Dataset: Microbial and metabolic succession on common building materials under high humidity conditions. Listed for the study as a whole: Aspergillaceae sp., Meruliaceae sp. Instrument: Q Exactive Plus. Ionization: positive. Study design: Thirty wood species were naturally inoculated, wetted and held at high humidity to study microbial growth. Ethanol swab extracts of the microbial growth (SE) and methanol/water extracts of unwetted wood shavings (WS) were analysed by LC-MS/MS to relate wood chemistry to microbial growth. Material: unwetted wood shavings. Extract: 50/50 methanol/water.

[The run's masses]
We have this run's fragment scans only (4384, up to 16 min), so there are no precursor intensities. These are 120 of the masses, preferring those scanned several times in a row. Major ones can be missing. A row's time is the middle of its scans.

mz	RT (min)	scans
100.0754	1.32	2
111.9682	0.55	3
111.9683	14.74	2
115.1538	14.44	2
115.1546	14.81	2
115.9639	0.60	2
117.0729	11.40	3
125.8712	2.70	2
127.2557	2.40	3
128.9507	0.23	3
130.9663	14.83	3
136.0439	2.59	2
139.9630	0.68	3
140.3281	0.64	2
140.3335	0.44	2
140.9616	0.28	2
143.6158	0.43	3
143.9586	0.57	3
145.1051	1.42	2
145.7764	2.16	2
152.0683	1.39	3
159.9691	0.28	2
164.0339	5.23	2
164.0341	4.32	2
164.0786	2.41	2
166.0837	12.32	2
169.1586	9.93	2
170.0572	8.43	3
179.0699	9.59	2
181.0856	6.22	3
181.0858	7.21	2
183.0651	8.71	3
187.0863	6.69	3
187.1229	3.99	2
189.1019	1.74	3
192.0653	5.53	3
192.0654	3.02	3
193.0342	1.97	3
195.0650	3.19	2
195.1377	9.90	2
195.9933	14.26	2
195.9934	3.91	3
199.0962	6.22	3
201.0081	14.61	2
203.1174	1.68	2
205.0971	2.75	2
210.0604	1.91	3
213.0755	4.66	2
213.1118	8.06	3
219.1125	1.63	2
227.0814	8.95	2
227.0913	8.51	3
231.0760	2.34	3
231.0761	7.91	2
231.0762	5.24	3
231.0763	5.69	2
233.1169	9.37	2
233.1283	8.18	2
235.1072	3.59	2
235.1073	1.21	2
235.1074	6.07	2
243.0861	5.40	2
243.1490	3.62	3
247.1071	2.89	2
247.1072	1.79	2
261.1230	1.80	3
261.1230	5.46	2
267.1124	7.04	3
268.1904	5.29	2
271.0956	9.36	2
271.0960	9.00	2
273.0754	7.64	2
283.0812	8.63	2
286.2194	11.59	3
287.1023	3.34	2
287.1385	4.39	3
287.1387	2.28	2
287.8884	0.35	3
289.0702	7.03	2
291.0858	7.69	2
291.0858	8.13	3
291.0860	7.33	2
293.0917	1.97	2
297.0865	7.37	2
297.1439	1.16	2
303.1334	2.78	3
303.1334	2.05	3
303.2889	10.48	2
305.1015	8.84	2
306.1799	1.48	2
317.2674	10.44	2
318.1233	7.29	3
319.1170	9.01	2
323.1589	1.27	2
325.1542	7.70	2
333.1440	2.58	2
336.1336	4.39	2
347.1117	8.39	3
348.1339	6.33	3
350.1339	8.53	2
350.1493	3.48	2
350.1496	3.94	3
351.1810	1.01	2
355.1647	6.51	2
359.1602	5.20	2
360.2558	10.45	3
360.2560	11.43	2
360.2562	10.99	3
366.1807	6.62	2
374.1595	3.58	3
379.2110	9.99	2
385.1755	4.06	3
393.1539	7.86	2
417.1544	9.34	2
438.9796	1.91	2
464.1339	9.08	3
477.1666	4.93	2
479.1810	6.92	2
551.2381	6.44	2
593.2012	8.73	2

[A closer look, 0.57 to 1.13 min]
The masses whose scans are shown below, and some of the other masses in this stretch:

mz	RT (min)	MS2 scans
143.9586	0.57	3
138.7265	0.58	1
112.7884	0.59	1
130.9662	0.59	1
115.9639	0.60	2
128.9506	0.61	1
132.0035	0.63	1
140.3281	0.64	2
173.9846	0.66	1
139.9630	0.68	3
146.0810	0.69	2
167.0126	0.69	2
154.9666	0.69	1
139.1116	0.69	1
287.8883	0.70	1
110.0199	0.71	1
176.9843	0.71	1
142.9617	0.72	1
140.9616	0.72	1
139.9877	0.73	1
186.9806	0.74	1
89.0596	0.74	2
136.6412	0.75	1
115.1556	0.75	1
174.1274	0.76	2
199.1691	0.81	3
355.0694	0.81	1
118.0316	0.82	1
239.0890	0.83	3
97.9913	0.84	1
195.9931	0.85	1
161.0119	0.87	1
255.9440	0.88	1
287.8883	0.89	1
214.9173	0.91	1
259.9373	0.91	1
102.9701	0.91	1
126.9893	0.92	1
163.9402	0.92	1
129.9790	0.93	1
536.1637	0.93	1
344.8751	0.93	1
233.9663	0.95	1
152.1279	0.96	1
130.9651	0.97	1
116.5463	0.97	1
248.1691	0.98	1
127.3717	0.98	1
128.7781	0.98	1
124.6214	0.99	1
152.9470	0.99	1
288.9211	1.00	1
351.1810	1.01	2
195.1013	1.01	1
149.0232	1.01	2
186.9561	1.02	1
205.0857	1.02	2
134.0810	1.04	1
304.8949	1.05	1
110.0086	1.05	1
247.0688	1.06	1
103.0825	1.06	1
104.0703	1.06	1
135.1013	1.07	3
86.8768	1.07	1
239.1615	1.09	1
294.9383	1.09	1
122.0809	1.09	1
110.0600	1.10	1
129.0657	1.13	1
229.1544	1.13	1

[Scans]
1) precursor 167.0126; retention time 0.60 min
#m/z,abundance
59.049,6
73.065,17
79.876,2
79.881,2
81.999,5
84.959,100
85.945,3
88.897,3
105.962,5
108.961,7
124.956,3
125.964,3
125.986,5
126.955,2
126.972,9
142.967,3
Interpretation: No confident formula. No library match.

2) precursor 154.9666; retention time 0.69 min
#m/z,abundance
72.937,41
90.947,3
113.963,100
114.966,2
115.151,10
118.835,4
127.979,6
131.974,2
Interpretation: Likely inorganic or metal-containing ion.

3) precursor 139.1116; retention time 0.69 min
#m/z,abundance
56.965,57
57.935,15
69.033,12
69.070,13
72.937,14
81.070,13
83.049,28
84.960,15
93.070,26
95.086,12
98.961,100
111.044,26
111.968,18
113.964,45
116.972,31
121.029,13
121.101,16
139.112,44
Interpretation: Ion formula C9H15O+; adduct and structure open. Much of the strong signal is not assigned to this ion.

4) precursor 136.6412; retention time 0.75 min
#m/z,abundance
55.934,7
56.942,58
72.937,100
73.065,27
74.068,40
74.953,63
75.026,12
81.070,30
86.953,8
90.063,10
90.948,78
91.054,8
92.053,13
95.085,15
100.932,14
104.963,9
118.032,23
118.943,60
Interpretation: No confident formula. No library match.

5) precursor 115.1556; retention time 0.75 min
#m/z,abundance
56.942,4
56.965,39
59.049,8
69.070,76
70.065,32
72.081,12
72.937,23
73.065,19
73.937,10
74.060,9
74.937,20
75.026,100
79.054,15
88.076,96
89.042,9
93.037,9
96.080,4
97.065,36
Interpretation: No confident formula. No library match.

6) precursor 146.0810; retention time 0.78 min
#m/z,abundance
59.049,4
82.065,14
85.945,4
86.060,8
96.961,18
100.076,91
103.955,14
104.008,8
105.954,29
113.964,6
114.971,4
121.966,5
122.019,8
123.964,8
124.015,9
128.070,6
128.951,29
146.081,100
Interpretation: Ion C6H12NO3+, likely [M+H]+ of C6H11NO3; structure open. Class: Carboxylic acids and derivatives.
Assigned peaks: 59.049 = C3H7O+ loss of C3H5NO2 | 82.065 = C5H8N+ loss of CH2O2 + H2O | 86.060 = C4H8NO+ loss of C2H4O2 | 100.076 = C5H10NO+ loss of CH2O2 | 128.070 = C6H10NO2+ loss of H2O | 146.081 = C6H12NO3+ (precursor)

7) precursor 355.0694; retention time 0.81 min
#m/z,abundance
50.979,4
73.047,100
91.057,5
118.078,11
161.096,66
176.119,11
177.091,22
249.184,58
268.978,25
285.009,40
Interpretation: Likely inorganic or metal-containing ion. A better scan would help confirm this.

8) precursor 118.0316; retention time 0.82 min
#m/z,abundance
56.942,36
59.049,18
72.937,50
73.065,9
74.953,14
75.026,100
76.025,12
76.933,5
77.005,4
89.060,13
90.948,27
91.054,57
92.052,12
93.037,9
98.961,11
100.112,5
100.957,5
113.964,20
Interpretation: Reads as aluminium adduct ion (AlC2H7N2O2+).

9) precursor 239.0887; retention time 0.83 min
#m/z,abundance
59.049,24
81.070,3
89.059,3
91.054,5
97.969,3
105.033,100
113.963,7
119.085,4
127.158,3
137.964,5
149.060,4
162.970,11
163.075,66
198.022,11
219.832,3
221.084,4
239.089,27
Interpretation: [M+Na]+ of C10H16O5; best candidate, uncertain: Lactone G (AA-DEG), O=C1CCCCC(=O)OCCOCCO1. This ion alone may not settle the call.
Assigned peaks: 59.049 = C3H7O+ | 91.054 = C7H7+ | 105.033 = C7H5O+ | 119.085 = C9H11+ | 149.060 = C9H9O2+ | 163.075 = C10H11O2+ | 239.089 = C10H16NaO5+ (precursor)

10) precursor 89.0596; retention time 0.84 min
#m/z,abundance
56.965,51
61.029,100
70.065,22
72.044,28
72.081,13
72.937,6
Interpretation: Neutral losses: C2H4 to 61.029. Fragments with one fitting formula: 61.029 C2H5O2+. No confident formula. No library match.

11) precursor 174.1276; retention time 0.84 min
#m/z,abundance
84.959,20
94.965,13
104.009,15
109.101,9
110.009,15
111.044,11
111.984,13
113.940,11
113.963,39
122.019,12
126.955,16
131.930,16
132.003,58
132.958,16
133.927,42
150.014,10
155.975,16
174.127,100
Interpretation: Tentative composition C12H16N+. The call may need more than this one scan. Much of the strong signal is not assigned to this ion.

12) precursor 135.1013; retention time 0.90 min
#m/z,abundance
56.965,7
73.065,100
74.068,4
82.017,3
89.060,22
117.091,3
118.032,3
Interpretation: [M+H]+ of C6H14O3, probably 2-(2-Ethoxyethoxy)ethanol, CCOCCOCCO. Class: Organooxygen compounds.
Structure candidates for C6H14O3 [M+H]+, most likely first: 2-(2-Ethoxyethoxy)ethanol, CCOCCOCCO (80%) | not listed (20%)
Assigned peaks: 73.065 = C4H9O+ (piece *CCOCC) | 89.060 = C4H9O2+ loss of C2H6O

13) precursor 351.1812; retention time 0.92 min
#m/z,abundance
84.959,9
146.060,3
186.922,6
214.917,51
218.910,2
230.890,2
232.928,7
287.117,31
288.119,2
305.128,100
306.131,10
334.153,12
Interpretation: Ion C20H23N4O2+, likely [M+H]+ of C20H22N4O2; structure open. Class: Indoles and derivatives. A better scan would help confirm this.
Structure candidates for C20H22N4O2 [M+H]+, most likely first: NCCc1c[nH]c2ccc(O)c(-c3c(O)ccc4[nH]cc(CCN)c34)c12 (28%) | NCCc1cn(-c2c(O)ccc3[nH]cc(CCN)c23)c2ccc(O)cc12 (7%) | NCCc1c(-c2c(O)ccc3[nH]cc(CCN)c23)[nH]c2ccc(O)cc12 (5%) | not listed (60%)
Assigned peaks: 287.117 = C19H15N2O+ | 305.128 = C19H17N2O2+ loss of CH6N2 | 334.153 = C20H20N3O2+ loss of NH3

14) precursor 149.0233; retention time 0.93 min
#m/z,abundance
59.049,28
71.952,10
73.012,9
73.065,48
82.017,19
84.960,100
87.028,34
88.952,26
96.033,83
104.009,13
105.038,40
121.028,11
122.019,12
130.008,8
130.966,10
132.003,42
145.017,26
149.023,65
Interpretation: Tentative composition C8H5O3+. A better scan would help confirm this. Much of the strong signal is not assigned to this ion.

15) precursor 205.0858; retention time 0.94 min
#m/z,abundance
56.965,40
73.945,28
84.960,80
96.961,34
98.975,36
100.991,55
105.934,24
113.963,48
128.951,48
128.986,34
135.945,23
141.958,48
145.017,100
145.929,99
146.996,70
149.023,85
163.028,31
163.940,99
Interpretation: Tentative composition C12H13O3+. A better scan would help confirm this. Much of the strong signal is not assigned to this ion.

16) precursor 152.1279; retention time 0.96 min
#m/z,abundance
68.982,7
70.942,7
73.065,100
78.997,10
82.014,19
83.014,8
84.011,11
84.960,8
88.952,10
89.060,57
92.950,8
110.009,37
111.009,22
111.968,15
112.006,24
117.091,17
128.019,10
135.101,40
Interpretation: Ion C6H18NO3+, likely [M+NH4]+ of C6H14O3; structure open.
Structure candidates for C6H14O3 [M+NH4]+, most likely first: 2-(2-Ethoxyethoxy)ethanol, CCOCCOCCO (30%) | not listed (70%)
Assigned peaks: 73.065 = C4H9O+ | 89.060 = C4H9O2+ | 117.091 = C6H13O2+ loss of H2O + NH3 | 135.101 = C6H15O3+ loss of NH3

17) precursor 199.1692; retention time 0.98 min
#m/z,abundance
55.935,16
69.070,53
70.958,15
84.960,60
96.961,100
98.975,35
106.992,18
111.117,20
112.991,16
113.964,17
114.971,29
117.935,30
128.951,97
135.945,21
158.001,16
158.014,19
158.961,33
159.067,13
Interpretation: Tentative composition C12H23O2+. Much of the strong signal is not assigned to this ion.

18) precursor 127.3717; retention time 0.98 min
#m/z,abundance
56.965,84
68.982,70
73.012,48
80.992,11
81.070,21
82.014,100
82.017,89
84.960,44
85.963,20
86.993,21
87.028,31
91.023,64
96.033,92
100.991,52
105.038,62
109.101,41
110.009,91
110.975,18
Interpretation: No confident formula. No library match.

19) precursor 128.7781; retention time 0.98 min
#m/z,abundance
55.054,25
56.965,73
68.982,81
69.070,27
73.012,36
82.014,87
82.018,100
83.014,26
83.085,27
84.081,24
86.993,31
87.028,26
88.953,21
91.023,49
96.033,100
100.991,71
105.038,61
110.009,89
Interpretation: No confident formula. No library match.

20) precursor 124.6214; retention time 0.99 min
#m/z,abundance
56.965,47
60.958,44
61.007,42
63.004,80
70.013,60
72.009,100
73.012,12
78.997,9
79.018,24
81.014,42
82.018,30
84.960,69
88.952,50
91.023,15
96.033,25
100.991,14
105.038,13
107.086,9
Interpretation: No confident formula. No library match.

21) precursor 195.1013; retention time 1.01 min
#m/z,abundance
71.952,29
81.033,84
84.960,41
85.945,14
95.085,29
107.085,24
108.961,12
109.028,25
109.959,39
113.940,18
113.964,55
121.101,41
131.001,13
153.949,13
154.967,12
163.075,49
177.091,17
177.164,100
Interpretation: Ion C11H15O3+, likely [M+H]+ of C11H14O3; structure open. Much of the strong signal is not assigned to this ion.

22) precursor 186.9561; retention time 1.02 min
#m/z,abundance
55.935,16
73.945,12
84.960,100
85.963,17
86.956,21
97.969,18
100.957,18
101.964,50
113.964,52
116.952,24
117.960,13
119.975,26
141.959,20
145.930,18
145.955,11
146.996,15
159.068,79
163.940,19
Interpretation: Likely inorganic or metal-containing ion. A better scan would help confirm this.

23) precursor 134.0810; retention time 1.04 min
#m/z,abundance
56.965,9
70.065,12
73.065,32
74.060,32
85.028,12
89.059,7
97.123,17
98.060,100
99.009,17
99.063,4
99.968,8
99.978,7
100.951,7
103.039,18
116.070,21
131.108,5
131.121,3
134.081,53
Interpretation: Ion C5H12NO3+, likely [M+H]+ of C5H11NO3; structure open.
Assigned peaks: 70.065 = C4H8N+ loss of CH2O2 + H2O | 73.065 = C4H9O+ loss of CH3NO2 | 74.060 = C3H8NO+ loss of C2H4O2 | 85.028 = C4H5O2+ | 89.059 = C4H9O2+ loss of CH3NO | 98.060 = C5H8NO+ loss of 2 H2O | 103.039 = C4H7O3+ loss of CH5N | 116.070 = C5H10NO2+ loss of H2O | 134.081 = C5H12NO3+ (precursor)

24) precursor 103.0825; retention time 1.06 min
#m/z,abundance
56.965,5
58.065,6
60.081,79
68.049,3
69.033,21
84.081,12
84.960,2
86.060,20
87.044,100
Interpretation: No confident formula. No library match.

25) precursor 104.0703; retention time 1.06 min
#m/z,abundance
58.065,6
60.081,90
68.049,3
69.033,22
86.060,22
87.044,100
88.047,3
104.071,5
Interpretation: [M+H]+, C4H9NO2, NCCCC(=O)O, gamma-Aminobutyric acid [level 2]. Compound class: Carboxylic acids and derivatives.
Assigned peaks: 60.081 = C3H10N+ loss of CO2 | 68.049 = C4H6N+ loss of 2 H2O | 69.033 = C4H5O+ loss of H2O + NH3 | 86.060 = C4H8NO+ loss of H2O | 87.044 = C4H7O2+ loss of NH3 | 104.071 = C4H10NO2+ (precursor)

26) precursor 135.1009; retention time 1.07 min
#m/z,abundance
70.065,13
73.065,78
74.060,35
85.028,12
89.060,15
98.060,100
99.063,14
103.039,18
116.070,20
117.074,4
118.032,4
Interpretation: Neutral losses: C2H6O to 89.060. Fragments with one fitting formula: 89.060 C4H9O2+, 74.060 C3H8NO+, 73.065 C4H9O+, 70.065 C4H8N+. No confident formula. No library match.

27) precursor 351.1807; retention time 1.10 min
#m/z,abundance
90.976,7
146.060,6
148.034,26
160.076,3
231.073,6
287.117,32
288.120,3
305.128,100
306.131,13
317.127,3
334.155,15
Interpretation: Ion C20H23N4O2+, likely [M+H]+ of C20H22N4O2; structure open. Class: Indoles and derivatives.
Structure candidates for C20H22N4O2 [M+H]+, most likely first: NCCc1c[nH]c2ccc(O)c(-c3c(O)ccc4[nH]cc(CCN)c34)c12 (35%) | NCCc1cn(-c2c(O)ccc3[nH]cc(CCN)c23)c2ccc(O)cc12 (8%) | NCCc1c(-c2c(O)ccc3[nH]cc(CCN)c23)[nH]c2ccc(O)cc12 (6%) | not listed (51%)
Assigned peaks: 146.060 = C9H8NO+ | 287.117 = C19H15N2O+ | 305.128 = C19H17N2O2+ loss of CH6N2 | 334.155 = C20H20N3O2+ loss of NH3

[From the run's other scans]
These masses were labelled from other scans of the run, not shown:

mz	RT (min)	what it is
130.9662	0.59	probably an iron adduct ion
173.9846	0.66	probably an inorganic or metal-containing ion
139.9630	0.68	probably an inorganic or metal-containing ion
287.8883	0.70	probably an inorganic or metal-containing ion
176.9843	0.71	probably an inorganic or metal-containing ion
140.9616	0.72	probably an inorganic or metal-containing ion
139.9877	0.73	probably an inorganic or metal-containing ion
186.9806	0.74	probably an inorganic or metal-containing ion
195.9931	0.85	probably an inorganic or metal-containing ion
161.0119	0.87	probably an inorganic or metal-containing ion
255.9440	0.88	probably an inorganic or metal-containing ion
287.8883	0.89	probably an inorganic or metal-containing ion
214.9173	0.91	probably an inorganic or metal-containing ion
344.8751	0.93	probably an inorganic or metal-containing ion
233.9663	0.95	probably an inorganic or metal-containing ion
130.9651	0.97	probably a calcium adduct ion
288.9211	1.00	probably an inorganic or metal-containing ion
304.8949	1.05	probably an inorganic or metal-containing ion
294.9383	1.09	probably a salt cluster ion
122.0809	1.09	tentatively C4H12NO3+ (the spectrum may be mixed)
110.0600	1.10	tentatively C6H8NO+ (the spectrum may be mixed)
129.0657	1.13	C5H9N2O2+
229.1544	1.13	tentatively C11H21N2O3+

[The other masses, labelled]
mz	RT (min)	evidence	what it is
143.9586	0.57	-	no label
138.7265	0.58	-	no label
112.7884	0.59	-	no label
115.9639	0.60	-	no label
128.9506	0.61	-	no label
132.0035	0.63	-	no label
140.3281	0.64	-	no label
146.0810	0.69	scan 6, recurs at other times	probably C6H11NO3 [M+H]+ (perhaps background, or a peak's tail)
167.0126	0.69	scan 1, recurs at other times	no label (perhaps background, or a peak's tail)
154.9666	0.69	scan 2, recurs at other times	probably an inorganic or metal-containing ion (perhaps background, or a peak's tail)
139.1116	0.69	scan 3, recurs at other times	probably C9H15O+ (the spectrum may be mixed) (perhaps background, or a peak's tail)
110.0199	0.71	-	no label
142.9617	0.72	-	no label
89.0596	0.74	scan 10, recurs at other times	no label (perhaps background, or a peak's tail)
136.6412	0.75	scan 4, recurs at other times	no label (perhaps background, or a peak's tail)
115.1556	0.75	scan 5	no label
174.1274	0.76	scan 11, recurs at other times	tentatively C12H16N+ (the spectrum may be mixed) (perhaps background, or a peak's tail)
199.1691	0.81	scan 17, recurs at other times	tentatively C12H23O2+ (the spectrum may be mixed) (perhaps background, or a peak's tail)
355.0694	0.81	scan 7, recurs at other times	probably an inorganic or metal-containing ion (perhaps background, or a peak's tail)
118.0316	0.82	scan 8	probably an aluminium adduct ion
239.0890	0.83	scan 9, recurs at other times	tentatively Lactone G (AA-DEG), C10H16O5 [M+Na]+, usually a lab contaminant (perhaps background, or a peak's tail)
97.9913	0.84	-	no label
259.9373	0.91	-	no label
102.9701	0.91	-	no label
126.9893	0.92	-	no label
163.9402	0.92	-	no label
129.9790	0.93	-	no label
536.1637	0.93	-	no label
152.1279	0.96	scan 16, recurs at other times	probably C6H14O3 [M+NH4]+ (perhaps background, or a peak's tail)
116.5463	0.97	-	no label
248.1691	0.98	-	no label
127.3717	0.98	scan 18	no label
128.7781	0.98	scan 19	no label
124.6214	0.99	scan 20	no label
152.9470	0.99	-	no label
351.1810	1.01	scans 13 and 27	probably C20H22N4O2 [M+H]+
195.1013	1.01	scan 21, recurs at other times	probably C11H14O3 [M+H]+ (the spectrum may be mixed) (perhaps background, or a peak's tail)
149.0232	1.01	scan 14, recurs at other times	tentatively C8H5O3+ (the spectrum may be mixed) (perhaps background, or a peak's tail)
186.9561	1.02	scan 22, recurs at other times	probably an inorganic or metal-containing ion (perhaps background, or a peak's tail)
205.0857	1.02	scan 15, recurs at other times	tentatively C12H13O3+ (the spectrum may be mixed) (perhaps background, or a peak's tail)
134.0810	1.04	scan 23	probably C5H11NO3 [M+H]+
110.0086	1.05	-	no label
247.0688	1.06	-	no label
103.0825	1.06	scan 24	no label
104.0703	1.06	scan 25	putatively gamma-Aminobutyric acid, C4H9NO2 [M+H]+
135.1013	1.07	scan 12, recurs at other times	likely 2-(2-Ethoxyethoxy)ethanol, C6H14O3 [M+H]+, usually a lab contaminant (perhaps background, or a peak's tail)
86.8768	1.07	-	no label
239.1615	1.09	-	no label